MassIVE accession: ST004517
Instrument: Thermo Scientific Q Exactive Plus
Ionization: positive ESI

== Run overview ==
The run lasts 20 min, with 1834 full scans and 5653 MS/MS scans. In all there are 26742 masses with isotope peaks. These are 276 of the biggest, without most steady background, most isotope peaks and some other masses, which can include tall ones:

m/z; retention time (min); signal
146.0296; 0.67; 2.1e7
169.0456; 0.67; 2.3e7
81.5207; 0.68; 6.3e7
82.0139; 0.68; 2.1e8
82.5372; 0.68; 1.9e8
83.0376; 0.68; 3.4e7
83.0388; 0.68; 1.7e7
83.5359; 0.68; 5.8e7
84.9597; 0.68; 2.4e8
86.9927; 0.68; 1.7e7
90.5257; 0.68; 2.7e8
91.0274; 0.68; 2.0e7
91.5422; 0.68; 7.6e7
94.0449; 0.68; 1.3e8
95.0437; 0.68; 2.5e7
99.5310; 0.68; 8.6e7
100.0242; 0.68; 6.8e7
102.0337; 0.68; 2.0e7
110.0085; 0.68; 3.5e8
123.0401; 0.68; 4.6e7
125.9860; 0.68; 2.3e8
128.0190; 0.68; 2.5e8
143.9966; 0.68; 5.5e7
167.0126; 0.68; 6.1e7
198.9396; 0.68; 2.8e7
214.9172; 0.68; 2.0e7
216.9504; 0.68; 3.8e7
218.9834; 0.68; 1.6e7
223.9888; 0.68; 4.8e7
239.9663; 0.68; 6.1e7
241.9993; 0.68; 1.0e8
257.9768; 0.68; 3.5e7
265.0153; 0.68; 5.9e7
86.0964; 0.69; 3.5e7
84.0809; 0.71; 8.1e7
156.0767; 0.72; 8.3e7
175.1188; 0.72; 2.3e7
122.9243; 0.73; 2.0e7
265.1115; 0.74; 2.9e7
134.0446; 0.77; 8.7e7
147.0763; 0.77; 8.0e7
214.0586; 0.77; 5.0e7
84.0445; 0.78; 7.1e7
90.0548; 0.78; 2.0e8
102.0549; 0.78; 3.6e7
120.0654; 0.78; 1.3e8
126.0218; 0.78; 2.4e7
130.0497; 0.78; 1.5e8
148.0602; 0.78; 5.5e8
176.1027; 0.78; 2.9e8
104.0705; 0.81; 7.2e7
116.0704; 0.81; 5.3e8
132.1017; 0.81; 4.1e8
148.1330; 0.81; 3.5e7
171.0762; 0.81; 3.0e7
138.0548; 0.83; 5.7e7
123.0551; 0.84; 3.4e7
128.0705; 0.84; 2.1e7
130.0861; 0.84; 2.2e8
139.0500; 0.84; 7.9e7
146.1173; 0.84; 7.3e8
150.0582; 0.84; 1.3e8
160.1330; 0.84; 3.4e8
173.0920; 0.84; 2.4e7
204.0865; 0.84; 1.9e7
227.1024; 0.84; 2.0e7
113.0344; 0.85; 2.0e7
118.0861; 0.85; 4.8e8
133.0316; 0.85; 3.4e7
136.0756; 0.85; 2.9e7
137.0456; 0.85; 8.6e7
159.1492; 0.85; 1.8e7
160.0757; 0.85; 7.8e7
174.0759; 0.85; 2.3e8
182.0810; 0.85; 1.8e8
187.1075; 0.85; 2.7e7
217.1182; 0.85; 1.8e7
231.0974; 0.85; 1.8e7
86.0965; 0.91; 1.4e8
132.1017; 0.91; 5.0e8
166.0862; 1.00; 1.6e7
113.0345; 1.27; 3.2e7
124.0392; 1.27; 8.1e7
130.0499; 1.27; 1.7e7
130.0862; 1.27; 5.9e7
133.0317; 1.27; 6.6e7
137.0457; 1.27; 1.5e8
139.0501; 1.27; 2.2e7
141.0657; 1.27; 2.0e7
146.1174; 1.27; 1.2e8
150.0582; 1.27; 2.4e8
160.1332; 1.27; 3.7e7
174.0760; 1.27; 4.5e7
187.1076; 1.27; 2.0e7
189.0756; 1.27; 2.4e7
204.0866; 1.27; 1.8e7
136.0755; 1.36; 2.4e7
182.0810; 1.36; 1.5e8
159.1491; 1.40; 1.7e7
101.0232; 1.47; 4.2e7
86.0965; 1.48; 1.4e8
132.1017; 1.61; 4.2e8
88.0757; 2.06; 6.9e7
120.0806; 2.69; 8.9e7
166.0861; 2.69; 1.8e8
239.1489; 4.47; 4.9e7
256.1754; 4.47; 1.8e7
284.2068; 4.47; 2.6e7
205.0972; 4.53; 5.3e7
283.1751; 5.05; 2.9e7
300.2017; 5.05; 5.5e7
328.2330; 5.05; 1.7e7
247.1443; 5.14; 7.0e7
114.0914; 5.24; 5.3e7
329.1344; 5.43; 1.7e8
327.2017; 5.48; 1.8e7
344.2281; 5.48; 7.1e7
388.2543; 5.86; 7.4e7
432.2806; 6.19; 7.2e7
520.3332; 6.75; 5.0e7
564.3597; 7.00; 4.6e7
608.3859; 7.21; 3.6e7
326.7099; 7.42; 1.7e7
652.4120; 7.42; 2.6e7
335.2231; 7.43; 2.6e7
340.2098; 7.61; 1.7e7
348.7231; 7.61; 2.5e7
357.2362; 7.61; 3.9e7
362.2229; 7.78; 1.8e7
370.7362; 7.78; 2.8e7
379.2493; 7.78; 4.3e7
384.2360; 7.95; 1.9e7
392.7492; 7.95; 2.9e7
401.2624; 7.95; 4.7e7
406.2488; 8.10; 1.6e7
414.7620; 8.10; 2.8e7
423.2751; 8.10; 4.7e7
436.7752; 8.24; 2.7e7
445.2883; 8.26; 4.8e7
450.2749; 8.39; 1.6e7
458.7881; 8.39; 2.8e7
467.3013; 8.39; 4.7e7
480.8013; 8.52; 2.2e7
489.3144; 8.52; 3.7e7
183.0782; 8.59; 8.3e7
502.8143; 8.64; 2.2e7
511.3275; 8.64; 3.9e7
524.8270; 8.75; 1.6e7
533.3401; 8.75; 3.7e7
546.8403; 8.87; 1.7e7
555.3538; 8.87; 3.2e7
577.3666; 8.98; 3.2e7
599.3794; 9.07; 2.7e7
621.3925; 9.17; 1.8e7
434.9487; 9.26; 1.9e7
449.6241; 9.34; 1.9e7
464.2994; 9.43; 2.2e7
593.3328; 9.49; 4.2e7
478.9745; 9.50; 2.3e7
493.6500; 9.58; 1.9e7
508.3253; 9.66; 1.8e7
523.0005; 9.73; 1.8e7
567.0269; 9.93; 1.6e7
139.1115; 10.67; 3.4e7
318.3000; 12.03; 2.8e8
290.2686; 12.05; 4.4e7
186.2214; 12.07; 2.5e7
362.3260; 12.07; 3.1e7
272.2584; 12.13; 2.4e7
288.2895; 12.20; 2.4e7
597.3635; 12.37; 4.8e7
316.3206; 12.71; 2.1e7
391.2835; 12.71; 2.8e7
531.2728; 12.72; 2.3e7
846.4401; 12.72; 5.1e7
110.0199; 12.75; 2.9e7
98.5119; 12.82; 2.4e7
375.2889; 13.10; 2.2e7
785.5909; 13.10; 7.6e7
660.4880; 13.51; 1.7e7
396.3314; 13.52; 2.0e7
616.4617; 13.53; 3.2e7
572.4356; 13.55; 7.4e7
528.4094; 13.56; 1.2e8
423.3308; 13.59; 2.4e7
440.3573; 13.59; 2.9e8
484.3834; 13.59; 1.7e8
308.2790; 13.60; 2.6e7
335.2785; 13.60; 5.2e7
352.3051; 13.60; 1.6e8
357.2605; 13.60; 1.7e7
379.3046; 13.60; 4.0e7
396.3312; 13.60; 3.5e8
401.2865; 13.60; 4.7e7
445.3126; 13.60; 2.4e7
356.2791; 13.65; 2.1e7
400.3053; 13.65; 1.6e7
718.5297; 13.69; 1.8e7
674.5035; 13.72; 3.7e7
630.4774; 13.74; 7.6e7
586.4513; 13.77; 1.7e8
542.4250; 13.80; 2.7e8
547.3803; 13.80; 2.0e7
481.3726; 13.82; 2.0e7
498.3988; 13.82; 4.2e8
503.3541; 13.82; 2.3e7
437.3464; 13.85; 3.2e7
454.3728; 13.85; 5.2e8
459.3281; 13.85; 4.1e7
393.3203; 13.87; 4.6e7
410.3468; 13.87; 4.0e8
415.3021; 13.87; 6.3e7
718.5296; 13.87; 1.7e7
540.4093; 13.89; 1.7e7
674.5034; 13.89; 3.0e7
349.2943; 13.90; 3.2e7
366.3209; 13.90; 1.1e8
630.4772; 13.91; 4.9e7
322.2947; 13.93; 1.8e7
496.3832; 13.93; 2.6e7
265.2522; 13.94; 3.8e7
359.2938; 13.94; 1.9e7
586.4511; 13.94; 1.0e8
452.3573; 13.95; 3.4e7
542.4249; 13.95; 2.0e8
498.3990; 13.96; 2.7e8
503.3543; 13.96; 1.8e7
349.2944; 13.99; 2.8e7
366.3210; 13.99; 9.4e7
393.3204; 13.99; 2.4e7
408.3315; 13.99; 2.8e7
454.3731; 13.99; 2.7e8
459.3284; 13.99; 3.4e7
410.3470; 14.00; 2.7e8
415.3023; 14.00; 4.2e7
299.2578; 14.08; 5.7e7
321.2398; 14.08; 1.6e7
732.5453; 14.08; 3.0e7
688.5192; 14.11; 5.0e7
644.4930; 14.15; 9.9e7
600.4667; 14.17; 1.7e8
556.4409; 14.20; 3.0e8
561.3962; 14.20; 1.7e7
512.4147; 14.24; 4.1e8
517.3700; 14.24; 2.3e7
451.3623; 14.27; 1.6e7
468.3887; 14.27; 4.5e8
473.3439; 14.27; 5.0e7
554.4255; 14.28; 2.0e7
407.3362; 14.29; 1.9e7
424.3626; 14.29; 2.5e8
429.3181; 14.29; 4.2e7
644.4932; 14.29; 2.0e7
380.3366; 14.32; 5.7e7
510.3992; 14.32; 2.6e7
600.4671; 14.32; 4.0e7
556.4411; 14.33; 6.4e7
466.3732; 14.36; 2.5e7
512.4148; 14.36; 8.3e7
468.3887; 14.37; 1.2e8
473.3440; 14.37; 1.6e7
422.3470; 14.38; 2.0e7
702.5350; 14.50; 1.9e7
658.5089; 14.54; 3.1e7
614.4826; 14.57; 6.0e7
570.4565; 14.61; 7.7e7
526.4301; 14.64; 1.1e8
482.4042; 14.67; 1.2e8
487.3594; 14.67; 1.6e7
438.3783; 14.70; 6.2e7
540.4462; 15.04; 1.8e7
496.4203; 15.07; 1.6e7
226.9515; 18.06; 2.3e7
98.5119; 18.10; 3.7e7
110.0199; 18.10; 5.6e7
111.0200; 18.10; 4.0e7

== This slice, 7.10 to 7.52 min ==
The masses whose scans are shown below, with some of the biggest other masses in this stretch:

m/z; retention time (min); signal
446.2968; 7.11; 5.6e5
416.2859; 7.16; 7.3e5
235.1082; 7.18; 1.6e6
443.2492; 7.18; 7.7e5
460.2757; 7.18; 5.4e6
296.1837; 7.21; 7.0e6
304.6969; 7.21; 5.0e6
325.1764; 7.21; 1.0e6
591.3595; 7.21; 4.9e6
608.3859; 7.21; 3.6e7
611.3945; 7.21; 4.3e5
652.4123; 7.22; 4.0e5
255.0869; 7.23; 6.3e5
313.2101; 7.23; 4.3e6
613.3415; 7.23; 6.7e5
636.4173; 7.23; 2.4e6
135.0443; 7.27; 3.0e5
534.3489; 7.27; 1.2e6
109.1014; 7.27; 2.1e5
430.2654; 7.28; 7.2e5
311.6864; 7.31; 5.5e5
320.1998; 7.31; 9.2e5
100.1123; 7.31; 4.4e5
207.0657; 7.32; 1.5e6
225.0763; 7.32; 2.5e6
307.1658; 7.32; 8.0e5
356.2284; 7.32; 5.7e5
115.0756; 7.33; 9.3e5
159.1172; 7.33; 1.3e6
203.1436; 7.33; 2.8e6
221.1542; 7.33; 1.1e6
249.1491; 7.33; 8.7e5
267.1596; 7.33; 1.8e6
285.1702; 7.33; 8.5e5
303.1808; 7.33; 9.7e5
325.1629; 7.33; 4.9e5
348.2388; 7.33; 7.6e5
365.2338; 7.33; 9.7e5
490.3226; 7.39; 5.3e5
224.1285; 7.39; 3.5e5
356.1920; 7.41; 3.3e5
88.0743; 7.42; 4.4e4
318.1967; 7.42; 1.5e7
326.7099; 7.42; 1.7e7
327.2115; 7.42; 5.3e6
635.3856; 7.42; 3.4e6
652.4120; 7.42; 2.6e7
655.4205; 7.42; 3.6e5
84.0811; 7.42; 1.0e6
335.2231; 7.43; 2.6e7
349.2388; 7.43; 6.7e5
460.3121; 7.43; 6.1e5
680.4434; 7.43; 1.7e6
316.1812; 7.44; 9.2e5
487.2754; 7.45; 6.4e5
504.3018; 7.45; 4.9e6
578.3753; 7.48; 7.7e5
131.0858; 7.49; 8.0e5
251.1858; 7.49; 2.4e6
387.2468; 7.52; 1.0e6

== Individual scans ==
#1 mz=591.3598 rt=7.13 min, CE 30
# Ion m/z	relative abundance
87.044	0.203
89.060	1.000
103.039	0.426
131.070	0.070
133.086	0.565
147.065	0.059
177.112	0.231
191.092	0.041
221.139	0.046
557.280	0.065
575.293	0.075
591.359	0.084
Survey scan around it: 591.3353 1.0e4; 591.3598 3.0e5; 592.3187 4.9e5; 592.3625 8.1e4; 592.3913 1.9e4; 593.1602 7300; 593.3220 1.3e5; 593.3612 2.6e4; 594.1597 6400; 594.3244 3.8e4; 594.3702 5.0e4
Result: Level 3: C26H54O14 | [M+H]+ | HO-PEG13-OH or isomer | O(CCOCCOCCOCCO)CCOCCOCCOCCOCCOCCOCCOCCOCCO.
Peak formulas, by exact mass:
591.359 C26H55O14+ (precursor)
221.139 C10H21O5+
177.112 C8H17O4+
131.070 C6H11O3+
89.060 C4H9O2+
87.044 C4H7O2+

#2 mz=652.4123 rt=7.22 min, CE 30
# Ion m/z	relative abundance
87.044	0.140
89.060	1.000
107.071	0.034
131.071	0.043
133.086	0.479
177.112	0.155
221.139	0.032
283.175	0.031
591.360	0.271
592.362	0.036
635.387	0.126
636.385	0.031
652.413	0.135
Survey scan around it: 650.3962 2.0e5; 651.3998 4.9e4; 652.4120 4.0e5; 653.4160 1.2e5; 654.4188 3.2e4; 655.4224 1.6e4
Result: Level 3: C28H58O15 | [M+NH4]+ | HO-PEG14-OH or isomer | OCCOCCOCCOCCOCCOCCOCCOCCOCCOCCOCCOCCOCCOCCO.
Peak formulas, by exact mass:
652.413 C28H62NO15+ (precursor)
635.387 C28H59O15+ (loss of NH3)
221.139 C10H21O5+
177.112 C8H17O4+
131.071 C6H11O3+
89.060 C4H9O2+
87.044 C4H7O2+

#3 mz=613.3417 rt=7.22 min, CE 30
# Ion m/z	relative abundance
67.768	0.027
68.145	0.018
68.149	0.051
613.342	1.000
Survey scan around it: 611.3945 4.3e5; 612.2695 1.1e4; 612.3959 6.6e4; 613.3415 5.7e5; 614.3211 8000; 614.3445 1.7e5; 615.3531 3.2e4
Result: Comes out with scan 1, and together they fit one molecule, C26H54O14, as [M+H]+ there and [M+Na]+ here. That would make the ion C26H54NaO14+.

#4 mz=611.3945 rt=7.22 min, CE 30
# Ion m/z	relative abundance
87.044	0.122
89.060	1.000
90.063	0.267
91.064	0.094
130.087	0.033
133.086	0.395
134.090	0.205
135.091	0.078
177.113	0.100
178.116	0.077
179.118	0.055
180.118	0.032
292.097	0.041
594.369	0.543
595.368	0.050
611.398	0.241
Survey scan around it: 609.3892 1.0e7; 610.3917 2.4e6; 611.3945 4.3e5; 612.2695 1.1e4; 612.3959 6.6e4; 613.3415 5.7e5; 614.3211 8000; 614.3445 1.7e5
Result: Losses from the precursor: NH3 to 594.369. By mass alone: 89.060 C4H9O2+, 87.044 C4H7O2+. No confident formula. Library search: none.

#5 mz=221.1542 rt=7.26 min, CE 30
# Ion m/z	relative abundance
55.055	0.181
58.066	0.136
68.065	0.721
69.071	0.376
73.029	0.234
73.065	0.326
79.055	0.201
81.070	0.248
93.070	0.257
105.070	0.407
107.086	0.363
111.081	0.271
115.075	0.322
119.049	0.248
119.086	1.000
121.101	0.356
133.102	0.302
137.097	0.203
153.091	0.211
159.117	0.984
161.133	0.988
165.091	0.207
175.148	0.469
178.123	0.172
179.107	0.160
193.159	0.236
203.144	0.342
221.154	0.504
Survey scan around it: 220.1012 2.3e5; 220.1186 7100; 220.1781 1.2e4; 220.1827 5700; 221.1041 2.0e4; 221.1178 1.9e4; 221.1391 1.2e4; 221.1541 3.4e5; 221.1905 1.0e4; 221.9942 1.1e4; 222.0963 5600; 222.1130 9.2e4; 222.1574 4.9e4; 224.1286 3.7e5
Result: Ion formula C14H21O2+; adduct and structure open. (p = 1.00).
Chance of each structure:
1-oxacyclopentadeca-7,10,13-trien-2-one, O=C1CCCCC=CCC=CCC=CCO1 as [M+H]+, p=0.06
1a,1b-dihomo-jasmonic acid, CCC=CCC1C(=O)CCC1CCCC(=O)O as [M+H-H2O]+, p=0.06
C=C1CCC=C(C)CCC2CC(=O)OCC12 as [M+H]+, p=0.03
other, p=0.85
Peak formulas, by exact mass:
221.154 C14H21O2+ (precursor)
203.144 C14H19O+ (loss of H2O)
193.159 C13H21O+ (loss of CO)
179.107 C11H15O2+ (loss of C3H6)
175.148 C13H19+ (loss of CH2O2)
165.091 C10H13O2+ (loss of C4H8)
161.133 C12H17+ (loss of C2H4O2)
159.117 C12H15+ (loss of C2H6O2)
153.091 C9H13O2+ (loss of C5H8)
121.101 C9H13+ (loss of C5H8O2)
119.086 C9H11+ (loss of C5H10O2)
119.049 C8H7O+ (loss of C6H14O)
115.075 C6H11O2+ (loss of C8H10)
111.081 C7H11O+ (loss of C7H10O)
107.086 C8H11+ (loss of C6H10O2)
105.070 C8H9+ (loss of C6H12O2)
93.070 C7H9+ (loss of C7H12O2)
81.070 C6H9+ (loss of C8H12O2)
79.055 C6H7+ (loss of C8H14O2)
73.065 C4H9O+ (loss of C10H12O)
73.029 C3H5O2+ (loss of C11H16)
69.071 C5H9+ (loss of C9H12O2)
55.055 C4H7+ (loss of C10H14O2)

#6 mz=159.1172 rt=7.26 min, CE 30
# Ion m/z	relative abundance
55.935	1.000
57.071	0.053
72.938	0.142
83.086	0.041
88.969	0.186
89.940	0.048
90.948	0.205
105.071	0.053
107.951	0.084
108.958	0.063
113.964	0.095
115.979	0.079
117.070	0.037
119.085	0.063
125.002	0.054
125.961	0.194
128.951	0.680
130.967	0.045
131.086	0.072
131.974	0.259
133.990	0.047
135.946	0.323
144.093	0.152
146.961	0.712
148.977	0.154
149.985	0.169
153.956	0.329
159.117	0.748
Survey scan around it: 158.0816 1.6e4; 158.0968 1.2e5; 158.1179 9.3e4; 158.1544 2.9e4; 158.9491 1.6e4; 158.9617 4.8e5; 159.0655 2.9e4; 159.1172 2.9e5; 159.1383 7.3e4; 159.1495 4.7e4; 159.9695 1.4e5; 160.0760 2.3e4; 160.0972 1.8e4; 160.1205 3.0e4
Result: Appears at about the same time as scan 5, whose fragments include this mass, so it may be a piece broken off in the ion source. Without that clue: Ion formula C12H15+; adduct and structure open. Possibly formed in the source. Much of the strong signal is not assigned to this ion. The spectrum may be mixed.

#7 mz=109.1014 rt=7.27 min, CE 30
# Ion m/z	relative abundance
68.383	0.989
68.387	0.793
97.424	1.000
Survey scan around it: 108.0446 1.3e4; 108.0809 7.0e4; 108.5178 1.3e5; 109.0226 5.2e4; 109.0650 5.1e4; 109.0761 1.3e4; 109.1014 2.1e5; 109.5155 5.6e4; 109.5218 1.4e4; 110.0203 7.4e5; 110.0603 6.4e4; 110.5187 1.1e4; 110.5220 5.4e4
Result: Ion formula C8H13+; adduct and structure open. Possibly formed in the source. Much of the strong signal is not assigned to this ion. The spectrum may be mixed.

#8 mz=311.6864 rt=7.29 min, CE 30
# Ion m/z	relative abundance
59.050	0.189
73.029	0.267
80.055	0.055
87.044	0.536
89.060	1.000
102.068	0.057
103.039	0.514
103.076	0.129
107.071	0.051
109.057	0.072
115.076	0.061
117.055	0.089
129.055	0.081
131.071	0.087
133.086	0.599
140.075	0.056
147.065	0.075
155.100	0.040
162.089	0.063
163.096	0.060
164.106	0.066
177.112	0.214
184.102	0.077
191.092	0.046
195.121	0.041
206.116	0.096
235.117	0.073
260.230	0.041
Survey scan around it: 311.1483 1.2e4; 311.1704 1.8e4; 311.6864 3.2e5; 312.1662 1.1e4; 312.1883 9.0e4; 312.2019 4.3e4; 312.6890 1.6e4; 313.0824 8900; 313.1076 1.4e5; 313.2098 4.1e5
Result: By mass alone: 107.071 C4H11O3+, 103.076 C5H11O2+, 103.039 C4H7O3+, 89.060 C4H9O2+, 87.044 C4H7O2+, 73.029 C3H5O2+. No confident formula. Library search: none.

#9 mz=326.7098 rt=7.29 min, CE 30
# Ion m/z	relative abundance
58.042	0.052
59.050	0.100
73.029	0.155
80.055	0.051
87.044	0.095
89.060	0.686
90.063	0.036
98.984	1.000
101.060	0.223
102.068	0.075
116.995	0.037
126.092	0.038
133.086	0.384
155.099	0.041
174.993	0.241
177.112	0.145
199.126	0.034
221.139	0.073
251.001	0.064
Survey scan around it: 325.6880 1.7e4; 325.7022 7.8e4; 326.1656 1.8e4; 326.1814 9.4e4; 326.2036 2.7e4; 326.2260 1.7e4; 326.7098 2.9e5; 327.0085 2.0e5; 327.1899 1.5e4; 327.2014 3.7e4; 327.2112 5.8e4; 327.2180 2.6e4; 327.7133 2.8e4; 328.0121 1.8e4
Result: By mass alone: 101.060 C5H9O2+, 89.060 C4H9O2+, 87.044 C4H7O2+, 73.029 C3H5O2+, 59.050 C3H7O+. No confident formula. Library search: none. The spectrum may be mixed.

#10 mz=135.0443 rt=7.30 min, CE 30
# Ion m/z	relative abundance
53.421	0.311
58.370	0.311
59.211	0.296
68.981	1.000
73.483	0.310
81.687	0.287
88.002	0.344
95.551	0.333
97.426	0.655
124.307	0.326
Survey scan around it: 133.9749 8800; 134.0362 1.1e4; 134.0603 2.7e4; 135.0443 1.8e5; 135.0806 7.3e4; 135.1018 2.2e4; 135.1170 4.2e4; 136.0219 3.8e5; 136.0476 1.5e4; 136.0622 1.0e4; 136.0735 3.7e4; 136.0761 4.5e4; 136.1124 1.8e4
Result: Ion formula C8H7O2+; adduct and structure open. Possibly formed in the source. Much of the strong signal is not assigned to this ion.

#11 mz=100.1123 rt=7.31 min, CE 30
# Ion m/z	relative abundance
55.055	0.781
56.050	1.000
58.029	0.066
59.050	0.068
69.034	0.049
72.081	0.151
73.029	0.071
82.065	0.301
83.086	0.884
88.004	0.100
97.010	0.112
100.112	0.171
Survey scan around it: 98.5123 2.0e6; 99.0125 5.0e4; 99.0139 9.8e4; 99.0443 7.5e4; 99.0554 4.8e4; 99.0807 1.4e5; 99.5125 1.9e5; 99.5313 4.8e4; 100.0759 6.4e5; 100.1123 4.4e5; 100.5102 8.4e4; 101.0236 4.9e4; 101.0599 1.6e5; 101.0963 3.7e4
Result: Likely formula C6H13N ([M+H]+, ion C6H14N+). (p = 0.99).
Chance of each structure for C6H13N [M+H]+:
Cyclohexylamine, NC1CCCCC1, p=0.44
other, p=0.56
Peak formulas, by exact mass:
100.112 C6H14N+ (precursor)
83.086 C6H11+ (loss of NH3)
72.081 C4H10N+ (loss of C2H4)
56.050 C3H6N+ (loss of C3H8)
55.055 C4H7+ (loss of C2H7N)

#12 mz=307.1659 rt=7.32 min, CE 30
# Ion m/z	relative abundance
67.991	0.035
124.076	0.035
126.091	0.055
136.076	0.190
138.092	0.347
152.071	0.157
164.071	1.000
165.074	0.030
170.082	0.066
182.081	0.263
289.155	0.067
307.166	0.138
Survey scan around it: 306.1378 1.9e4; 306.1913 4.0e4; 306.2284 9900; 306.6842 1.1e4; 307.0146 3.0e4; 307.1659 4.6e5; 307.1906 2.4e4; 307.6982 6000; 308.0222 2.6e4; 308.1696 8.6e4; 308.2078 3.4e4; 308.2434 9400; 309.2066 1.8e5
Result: Ion formula C16H23N2O4+; adduct and structure open. (p = 0.99).
Peak formulas, by exact mass:
307.166 C16H23N2O4+ (precursor)
289.155 C16H21N2O3+ (loss of H2O)
182.081 C9H12NO3+ (loss of C7H11NO)
170.082 C8H12NO3+ (loss of C8H11NO)
164.071 C9H10NO2+ (loss of C7H13NO2)
152.071 C8H10NO2+ (loss of C8H13NO2)
138.092 C8H12NO+ (loss of C8H11NO3)
136.076 C8H10NO+ (loss of C8H13NO3)
126.091 C7H12NO+ (loss of C9H11NO3)

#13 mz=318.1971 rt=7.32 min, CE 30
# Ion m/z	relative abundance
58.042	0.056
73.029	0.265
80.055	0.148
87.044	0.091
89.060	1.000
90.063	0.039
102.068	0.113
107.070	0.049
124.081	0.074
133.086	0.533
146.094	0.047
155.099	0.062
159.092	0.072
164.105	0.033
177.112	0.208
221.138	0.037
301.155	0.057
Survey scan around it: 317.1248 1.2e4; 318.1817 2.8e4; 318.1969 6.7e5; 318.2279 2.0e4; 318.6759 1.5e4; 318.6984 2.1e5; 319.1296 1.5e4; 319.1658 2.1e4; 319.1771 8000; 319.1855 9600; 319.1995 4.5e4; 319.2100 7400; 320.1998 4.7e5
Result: Likely multiply charged ion. This ion alone may not settle the call. (p = 0.90)

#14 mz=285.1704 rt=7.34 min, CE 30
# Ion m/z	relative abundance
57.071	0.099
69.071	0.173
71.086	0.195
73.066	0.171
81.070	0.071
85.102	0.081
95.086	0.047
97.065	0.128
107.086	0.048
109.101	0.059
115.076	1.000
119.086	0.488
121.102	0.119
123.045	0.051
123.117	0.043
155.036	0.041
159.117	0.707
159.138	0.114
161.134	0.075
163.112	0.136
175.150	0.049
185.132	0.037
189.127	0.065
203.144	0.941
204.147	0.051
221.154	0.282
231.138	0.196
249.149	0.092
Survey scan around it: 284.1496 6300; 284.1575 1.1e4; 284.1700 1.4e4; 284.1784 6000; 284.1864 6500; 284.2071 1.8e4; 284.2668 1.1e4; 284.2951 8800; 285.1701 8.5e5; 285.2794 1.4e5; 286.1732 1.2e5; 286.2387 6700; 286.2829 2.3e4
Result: Likely formula C15H24O5 ([M+H]+, ion C15H25O5+). (p = 0.75).
Peak formulas, by exact mass:
249.149 C15H21O3+ (loss of 2 H2O)
231.138 C15H19O2+ (loss of 3 H2O)
221.154 C14H21O2+ (loss of CH2O2 + H2O)
203.144 C14H19O+
189.127 C13H17O+
163.112 C11H15O+ (loss of C4H10O4)
159.138 C9H19O2+ (loss of C6H6O3)
159.117 C12H15+
123.117 C9H15+ (loss of C6H10O5)
123.045 C7H7O2+ (loss of C8H18O3)
121.102 C9H13+ (loss of C6H12O5)
119.086 C9H11+ (loss of C6H14O5)
115.076 C6H11O2+ (loss of C9H14O3)
109.101 C8H13+ (loss of C7H12O5)
107.086 C8H11+ (loss of C7H14O5)
97.065 C6H9O+ (loss of C9H16O4)
95.086 C7H11+ (loss of C8H14O5)
85.102 C6H13+
81.070 C6H9+
73.066 C4H9O+
71.086 C5H11+
69.071 C5H9+
57.071 C4H9+

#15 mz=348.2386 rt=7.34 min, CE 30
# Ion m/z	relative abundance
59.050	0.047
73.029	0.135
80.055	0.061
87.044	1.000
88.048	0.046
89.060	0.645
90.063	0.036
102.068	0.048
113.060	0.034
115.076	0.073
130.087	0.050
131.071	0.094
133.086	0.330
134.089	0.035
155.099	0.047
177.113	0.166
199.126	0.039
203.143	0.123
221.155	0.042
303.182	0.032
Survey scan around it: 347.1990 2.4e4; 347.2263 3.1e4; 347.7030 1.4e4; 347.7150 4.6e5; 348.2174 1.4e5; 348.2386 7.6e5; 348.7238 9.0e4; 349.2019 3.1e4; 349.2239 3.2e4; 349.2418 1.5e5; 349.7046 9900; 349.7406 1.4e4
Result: Best ion formula, uncertain: C17H34NO6+. (p = 0.55).
Peak formulas, by exact mass:
203.143 C14H19O+
177.113 C8H17O4+ (loss of C9H17NO2)
131.071 C6H11O3+
130.087 C6H12NO2+
115.076 C6H11O2+
89.060 C4H9O2+
87.044 C4H7O2+
73.029 C3H5O2+
59.050 C3H7O+

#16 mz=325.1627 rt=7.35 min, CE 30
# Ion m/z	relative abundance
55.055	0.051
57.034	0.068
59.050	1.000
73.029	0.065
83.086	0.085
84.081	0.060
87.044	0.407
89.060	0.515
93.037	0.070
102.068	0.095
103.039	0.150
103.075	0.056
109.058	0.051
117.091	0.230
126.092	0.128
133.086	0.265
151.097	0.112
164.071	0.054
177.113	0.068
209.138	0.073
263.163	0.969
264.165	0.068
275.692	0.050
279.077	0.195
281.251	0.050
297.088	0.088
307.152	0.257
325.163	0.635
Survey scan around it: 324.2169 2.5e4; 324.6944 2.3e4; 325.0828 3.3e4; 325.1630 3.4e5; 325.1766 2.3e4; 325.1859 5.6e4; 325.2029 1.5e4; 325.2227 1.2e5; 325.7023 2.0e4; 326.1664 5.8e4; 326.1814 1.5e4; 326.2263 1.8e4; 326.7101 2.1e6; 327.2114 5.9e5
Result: Losses from the precursor: H2O to 307.152. By mass alone: 126.092 C7H12NO+, 117.091 C6H13O2+, 103.039 C4H7O3+, 89.060 C4H9O2+, 87.044 C4H7O2+, 84.081 C5H10N+, 83.086 C6H11+, 73.029 C3H5O2+, 59.050 C3H7O+, 57.034 C3H5O+. No confident formula. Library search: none.

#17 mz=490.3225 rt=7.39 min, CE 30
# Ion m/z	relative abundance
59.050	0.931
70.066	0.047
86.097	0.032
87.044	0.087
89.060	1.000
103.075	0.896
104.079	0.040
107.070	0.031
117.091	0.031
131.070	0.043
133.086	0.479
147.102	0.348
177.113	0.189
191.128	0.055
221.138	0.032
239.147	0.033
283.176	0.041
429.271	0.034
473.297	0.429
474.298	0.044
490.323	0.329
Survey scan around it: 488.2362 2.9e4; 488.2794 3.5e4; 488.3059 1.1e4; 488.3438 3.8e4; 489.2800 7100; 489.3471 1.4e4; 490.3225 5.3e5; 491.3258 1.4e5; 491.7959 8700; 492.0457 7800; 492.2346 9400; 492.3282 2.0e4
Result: [M+NH4]+ of C21H44O11, probably COCCOCCOCCOCCOCCOCCOCCOCCOCCOCCO. (p = 0.73).
Chance of each structure for C21H44O11 [M+NH4]+:
COCCOCCOCCOCCOCCOCCOCCOCCOCCOCCO, p=0.73
other, p=0.27
Peak formulas, by exact mass:
490.323 C21H48NO11+ (precursor)
473.297 C21H45O11+ (loss of NH3)
283.176 C12H27O7+
191.128 C9H19O4+
177.113 C8H17O4+
147.102 C7H15O3+
131.070 C6H11O3+
103.075 C5H11O2+
89.060 C4H9O2+
87.044 C4H7O2+
59.050 C3H7O+

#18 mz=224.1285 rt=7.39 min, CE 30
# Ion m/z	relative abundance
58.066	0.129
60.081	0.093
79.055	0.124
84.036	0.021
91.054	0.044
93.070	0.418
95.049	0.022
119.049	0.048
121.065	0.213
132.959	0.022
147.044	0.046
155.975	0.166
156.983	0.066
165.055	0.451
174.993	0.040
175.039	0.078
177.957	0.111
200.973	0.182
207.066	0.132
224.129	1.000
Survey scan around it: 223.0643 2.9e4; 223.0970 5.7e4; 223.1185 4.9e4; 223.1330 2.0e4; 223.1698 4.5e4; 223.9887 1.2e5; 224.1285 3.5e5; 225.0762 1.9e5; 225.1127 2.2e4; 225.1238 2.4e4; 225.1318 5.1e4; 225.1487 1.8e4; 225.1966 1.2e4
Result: Ion formula C12H18NO3+; adduct and structure open. (p = 1.00).
Peak formulas, by exact mass:
224.129 C12H18NO3+ (precursor)
165.055 C9H9O3+ (loss of C3H9N)
147.044 C9H7O2+
121.065 C8H9O+ (loss of C4H9NO2)
119.049 C8H7O+ (loss of C4H11NO2)
95.049 C6H7O+ (loss of C6H11NO2)
93.070 C7H9+ (loss of C5H9NO3)
91.054 C7H7+ (loss of C5H11NO3)
79.055 C6H7+ (loss of C6H11NO3)
60.081 C3H10N+ (loss of C9H8O3)
58.066 C3H8N+ (loss of C9H10O3)

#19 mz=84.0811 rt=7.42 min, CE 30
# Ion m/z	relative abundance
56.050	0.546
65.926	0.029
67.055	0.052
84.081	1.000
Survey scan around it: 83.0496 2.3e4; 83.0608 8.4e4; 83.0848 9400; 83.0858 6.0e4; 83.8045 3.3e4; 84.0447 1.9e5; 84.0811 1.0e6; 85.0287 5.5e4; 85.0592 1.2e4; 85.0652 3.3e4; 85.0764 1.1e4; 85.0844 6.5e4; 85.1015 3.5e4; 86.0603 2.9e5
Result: Ion formula C5H10N+; adduct and structure open. A better scan would help confirm this. (p = 0.98).
Chance of each structure for C5H11NO [M+H-H2O]+:
Prolinol, OCC1CCCN1, p=0.16
other, p=0.84
Peak formulas, by exact mass:
84.081 C5H10N+ (precursor)
67.055 C5H7+ (loss of NH3)
56.050 C3H6N+ (loss of C2H4)

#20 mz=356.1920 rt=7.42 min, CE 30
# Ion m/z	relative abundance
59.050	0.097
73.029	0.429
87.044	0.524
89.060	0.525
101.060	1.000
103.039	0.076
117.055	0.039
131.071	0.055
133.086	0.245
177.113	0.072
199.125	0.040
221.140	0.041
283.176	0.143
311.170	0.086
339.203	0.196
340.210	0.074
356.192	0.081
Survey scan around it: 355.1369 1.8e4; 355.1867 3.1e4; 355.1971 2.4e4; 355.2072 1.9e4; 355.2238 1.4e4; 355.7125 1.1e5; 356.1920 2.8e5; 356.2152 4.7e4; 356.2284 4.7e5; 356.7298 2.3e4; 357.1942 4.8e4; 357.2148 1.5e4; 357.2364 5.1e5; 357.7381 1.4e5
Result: Likely formula C14H26O9 ([M+NH4]+, ion C14H30NO9+). A better scan would help confirm this. (p = 0.78) The spectrum may be mixed.
Peak formulas, by exact mass:
356.192 C14H30NO9+ (precursor)
311.170 C13H27O8+ (loss of CH3NO)
283.176 C12H27O7+ (loss of C2H3NO2)
177.113 C8H17O4+ (loss of C6H13NO5)
131.071 C6H11O3+
103.039 C4H7O3+
101.060 C5H9O2+
89.060 C4H9O2+
87.044 C4H7O2+
73.029 C3H5O2+
59.050 C3H7O+

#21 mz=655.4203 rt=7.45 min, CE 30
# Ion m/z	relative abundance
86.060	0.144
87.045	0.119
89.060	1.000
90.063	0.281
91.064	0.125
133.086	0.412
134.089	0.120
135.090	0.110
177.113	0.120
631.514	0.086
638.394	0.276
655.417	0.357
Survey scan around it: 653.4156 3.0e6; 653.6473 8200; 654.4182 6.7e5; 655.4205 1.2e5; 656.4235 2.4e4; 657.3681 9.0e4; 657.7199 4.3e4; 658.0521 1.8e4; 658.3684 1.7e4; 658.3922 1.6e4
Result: Losses from the precursor: NH3 to 638.394. By mass alone: 89.060 C4H9O2+, 87.045 C4H7O2+, 86.060 C4H8NO+. No confident formula. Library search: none.

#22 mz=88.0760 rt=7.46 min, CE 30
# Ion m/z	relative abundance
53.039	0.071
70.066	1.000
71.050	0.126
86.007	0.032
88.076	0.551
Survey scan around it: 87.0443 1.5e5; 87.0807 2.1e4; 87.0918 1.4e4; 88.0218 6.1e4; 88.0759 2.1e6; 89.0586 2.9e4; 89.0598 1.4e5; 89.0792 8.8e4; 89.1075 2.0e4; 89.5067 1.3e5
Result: Likely formula C4H9NO ([M+H]+, ion C4H10NO+). (p = 0.95).
Chance of each structure for C4H9NO [M+H]+:
3-iminobutan-2-ol, CC(=N)C(C)O, p=0.13
4-iminobutan-2-ol, CC(O)CC=N, p=0.08
4-iminobutan-1-ol, N=CCCCO, p=0.05
other, p=0.74
Peak formulas, by exact mass:
88.076 C4H10NO+ (precursor)
71.050 C4H7O+ (loss of NH3)
70.066 C4H8N+ (loss of H2O)
53.039 C4H5+ (loss of H2O + NH3)

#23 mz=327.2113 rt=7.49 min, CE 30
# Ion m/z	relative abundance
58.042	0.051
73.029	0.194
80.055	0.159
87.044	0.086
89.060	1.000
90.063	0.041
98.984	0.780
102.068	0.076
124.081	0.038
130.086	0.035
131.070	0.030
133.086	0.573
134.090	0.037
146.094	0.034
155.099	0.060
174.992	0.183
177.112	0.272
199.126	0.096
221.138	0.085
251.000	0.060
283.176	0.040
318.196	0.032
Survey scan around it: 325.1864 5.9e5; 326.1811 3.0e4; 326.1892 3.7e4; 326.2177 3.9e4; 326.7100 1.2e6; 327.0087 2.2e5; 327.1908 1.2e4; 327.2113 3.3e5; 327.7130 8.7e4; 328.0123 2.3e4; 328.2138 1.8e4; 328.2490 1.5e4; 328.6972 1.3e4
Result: By mass alone: 89.060 C4H9O2+, 87.044 C4H7O2+, 73.029 C3H5O2+. No confident formula. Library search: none. The spectrum may be mixed.

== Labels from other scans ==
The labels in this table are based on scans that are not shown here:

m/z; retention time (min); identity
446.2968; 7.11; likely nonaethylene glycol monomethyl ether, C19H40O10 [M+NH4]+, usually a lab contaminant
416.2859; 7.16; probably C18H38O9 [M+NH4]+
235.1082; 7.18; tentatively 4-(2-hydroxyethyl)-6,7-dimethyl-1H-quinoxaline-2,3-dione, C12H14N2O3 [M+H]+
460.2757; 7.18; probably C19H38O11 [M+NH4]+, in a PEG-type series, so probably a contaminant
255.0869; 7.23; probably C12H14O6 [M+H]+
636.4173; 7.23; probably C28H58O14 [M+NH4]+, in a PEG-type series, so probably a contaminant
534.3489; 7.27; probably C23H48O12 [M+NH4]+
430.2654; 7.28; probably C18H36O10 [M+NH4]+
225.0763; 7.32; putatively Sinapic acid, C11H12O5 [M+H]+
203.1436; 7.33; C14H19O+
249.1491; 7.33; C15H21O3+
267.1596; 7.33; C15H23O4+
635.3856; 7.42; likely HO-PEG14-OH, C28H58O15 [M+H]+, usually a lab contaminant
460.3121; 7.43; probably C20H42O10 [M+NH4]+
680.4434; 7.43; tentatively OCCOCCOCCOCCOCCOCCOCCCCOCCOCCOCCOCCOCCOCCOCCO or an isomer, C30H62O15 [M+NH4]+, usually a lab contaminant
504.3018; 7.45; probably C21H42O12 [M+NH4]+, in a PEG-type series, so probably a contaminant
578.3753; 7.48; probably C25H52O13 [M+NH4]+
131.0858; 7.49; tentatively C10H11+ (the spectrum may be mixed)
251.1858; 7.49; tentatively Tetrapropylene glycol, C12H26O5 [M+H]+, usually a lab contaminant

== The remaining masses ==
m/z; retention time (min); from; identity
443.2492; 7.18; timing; probably [M+H]+ of the molecule that gives 460.2757 (C19H38O11), in a PEG-type series, so probably a contaminant
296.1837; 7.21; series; likely a PEG-type polymer or detergent, one of a series 44.026 Da apart in neutral mass
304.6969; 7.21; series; likely a PEG-type polymer or detergent, one of a series 44.026 Da apart in neutral mass
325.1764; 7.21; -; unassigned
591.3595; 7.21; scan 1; tentatively HO-PEG13-OH or an isomer, C26H54O14 [M+H]+, usually a lab contaminant
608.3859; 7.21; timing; probably [M+NH4]+ of the molecule that gives 591.3595 (tentatively HO-PEG13-OH or an isomer), usually a lab contaminant
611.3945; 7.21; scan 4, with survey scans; probably an isotope peak of 608.3859
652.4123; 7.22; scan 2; tentatively HO-PEG14-OH or an isomer, C28H58O15 [M+NH4]+, usually a lab contaminant
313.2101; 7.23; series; likely a PEG-type polymer or detergent, one of a series 44.026 Da apart in neutral mass
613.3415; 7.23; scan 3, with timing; probably [M+Na]+ of the molecule that gives 591.3595 (tentatively HO-PEG13-OH or an isomer), usually a lab contaminant
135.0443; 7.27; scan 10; probably C8H7O2+ (the spectrum may be mixed)
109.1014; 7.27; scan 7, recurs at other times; probably C8H13+ (the spectrum may be mixed) (perhaps background, or a peak's tail)
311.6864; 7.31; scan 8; unassigned
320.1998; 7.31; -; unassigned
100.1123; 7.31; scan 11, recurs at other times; probably C6H13N [M+H]+ (perhaps background, or a peak's tail)
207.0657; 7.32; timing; probably [M+H-H2O]+ of the molecule that gives 225.0763 (putatively Sinapic acid)
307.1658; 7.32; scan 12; C16H23N2O4+
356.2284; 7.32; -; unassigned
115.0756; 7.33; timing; probably an in-source fragment of the molecule that gives 221.1542 (C14H21O2+)
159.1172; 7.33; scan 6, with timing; C12H15+, probably an in-source fragment of the molecule that gives 221.1542 (C14H21O2+)
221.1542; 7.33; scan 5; C14H21O2+
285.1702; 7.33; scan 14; probably C15H24O5 [M+H]+
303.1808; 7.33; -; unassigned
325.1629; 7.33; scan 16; unassigned
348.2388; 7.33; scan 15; tentatively C17H34NO6+
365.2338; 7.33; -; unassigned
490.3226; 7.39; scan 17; likely COCCOCCOCCOCCOCCOCCOCCOCCOCCOCCO, C21H44O11 [M+NH4]+, usually a lab contaminant
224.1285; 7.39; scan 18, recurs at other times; C12H18NO3+ (perhaps background, or a peak's tail)
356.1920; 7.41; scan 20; probably C14H26O9 [M+NH4]+ (the spectrum may be mixed)
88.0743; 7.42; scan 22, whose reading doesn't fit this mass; unassigned
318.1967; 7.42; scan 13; probably a multiply charged ion, in a PEG-type series, so probably a contaminant
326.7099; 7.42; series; likely a PEG-type polymer or detergent, one of a series 44.026 Da apart in neutral mass
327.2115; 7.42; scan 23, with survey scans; probably an isotope peak of 326.7099
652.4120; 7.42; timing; probably [M+NH4]+ of the molecule that gives 635.3856 (likely HO-PEG14-OH), usually a lab contaminant
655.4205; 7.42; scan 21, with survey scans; probably an isotope peak of 652.4120
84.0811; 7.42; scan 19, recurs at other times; probably C5H10N+ (perhaps background, or a peak's tail)
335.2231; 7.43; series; likely a PEG-type polymer or detergent, one of a series 44.026 Da apart in neutral mass
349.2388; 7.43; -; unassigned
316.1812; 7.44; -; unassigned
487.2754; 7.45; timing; probably [M+H]+ of the molecule that gives 504.3018 (C21H42O12), in a PEG-type series, so probably a contaminant
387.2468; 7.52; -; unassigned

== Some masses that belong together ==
- At 7.18 min, 2 masses probably come from one molecule, C19H38O11, in a PEG-type series, so probably a contaminant: 460.2757 [M+NH4]+ and 443.2492 [M+H]+.
- At 7.21 min, 3 masses probably come from one molecule, tentatively HO-PEG13-OH or an isomer (C26H54O14), usually a lab contaminant: 591.3595 [M+H]+, 613.3415 [M+Na]+ and 608.3859 [M+NH4]+.
- At 7.32 min, 2 masses probably come from one molecule, putatively Sinapic acid (C11H12O5): 225.0763 [M+H]+ and 207.0657 [M+H-H2O]+.
- At 7.42 min, 2 masses probably come from one molecule, likely HO-PEG14-OH (C28H58O15), usually a lab contaminant: 635.3856 [M+H]+ and 652.4120 [M+NH4]+.
- At 7.45 min, 2 masses probably come from one molecule, C21H42O12, in a PEG-type series, so probably a contaminant: 504.3018 [M+NH4]+ and 487.2754 [M+H]+.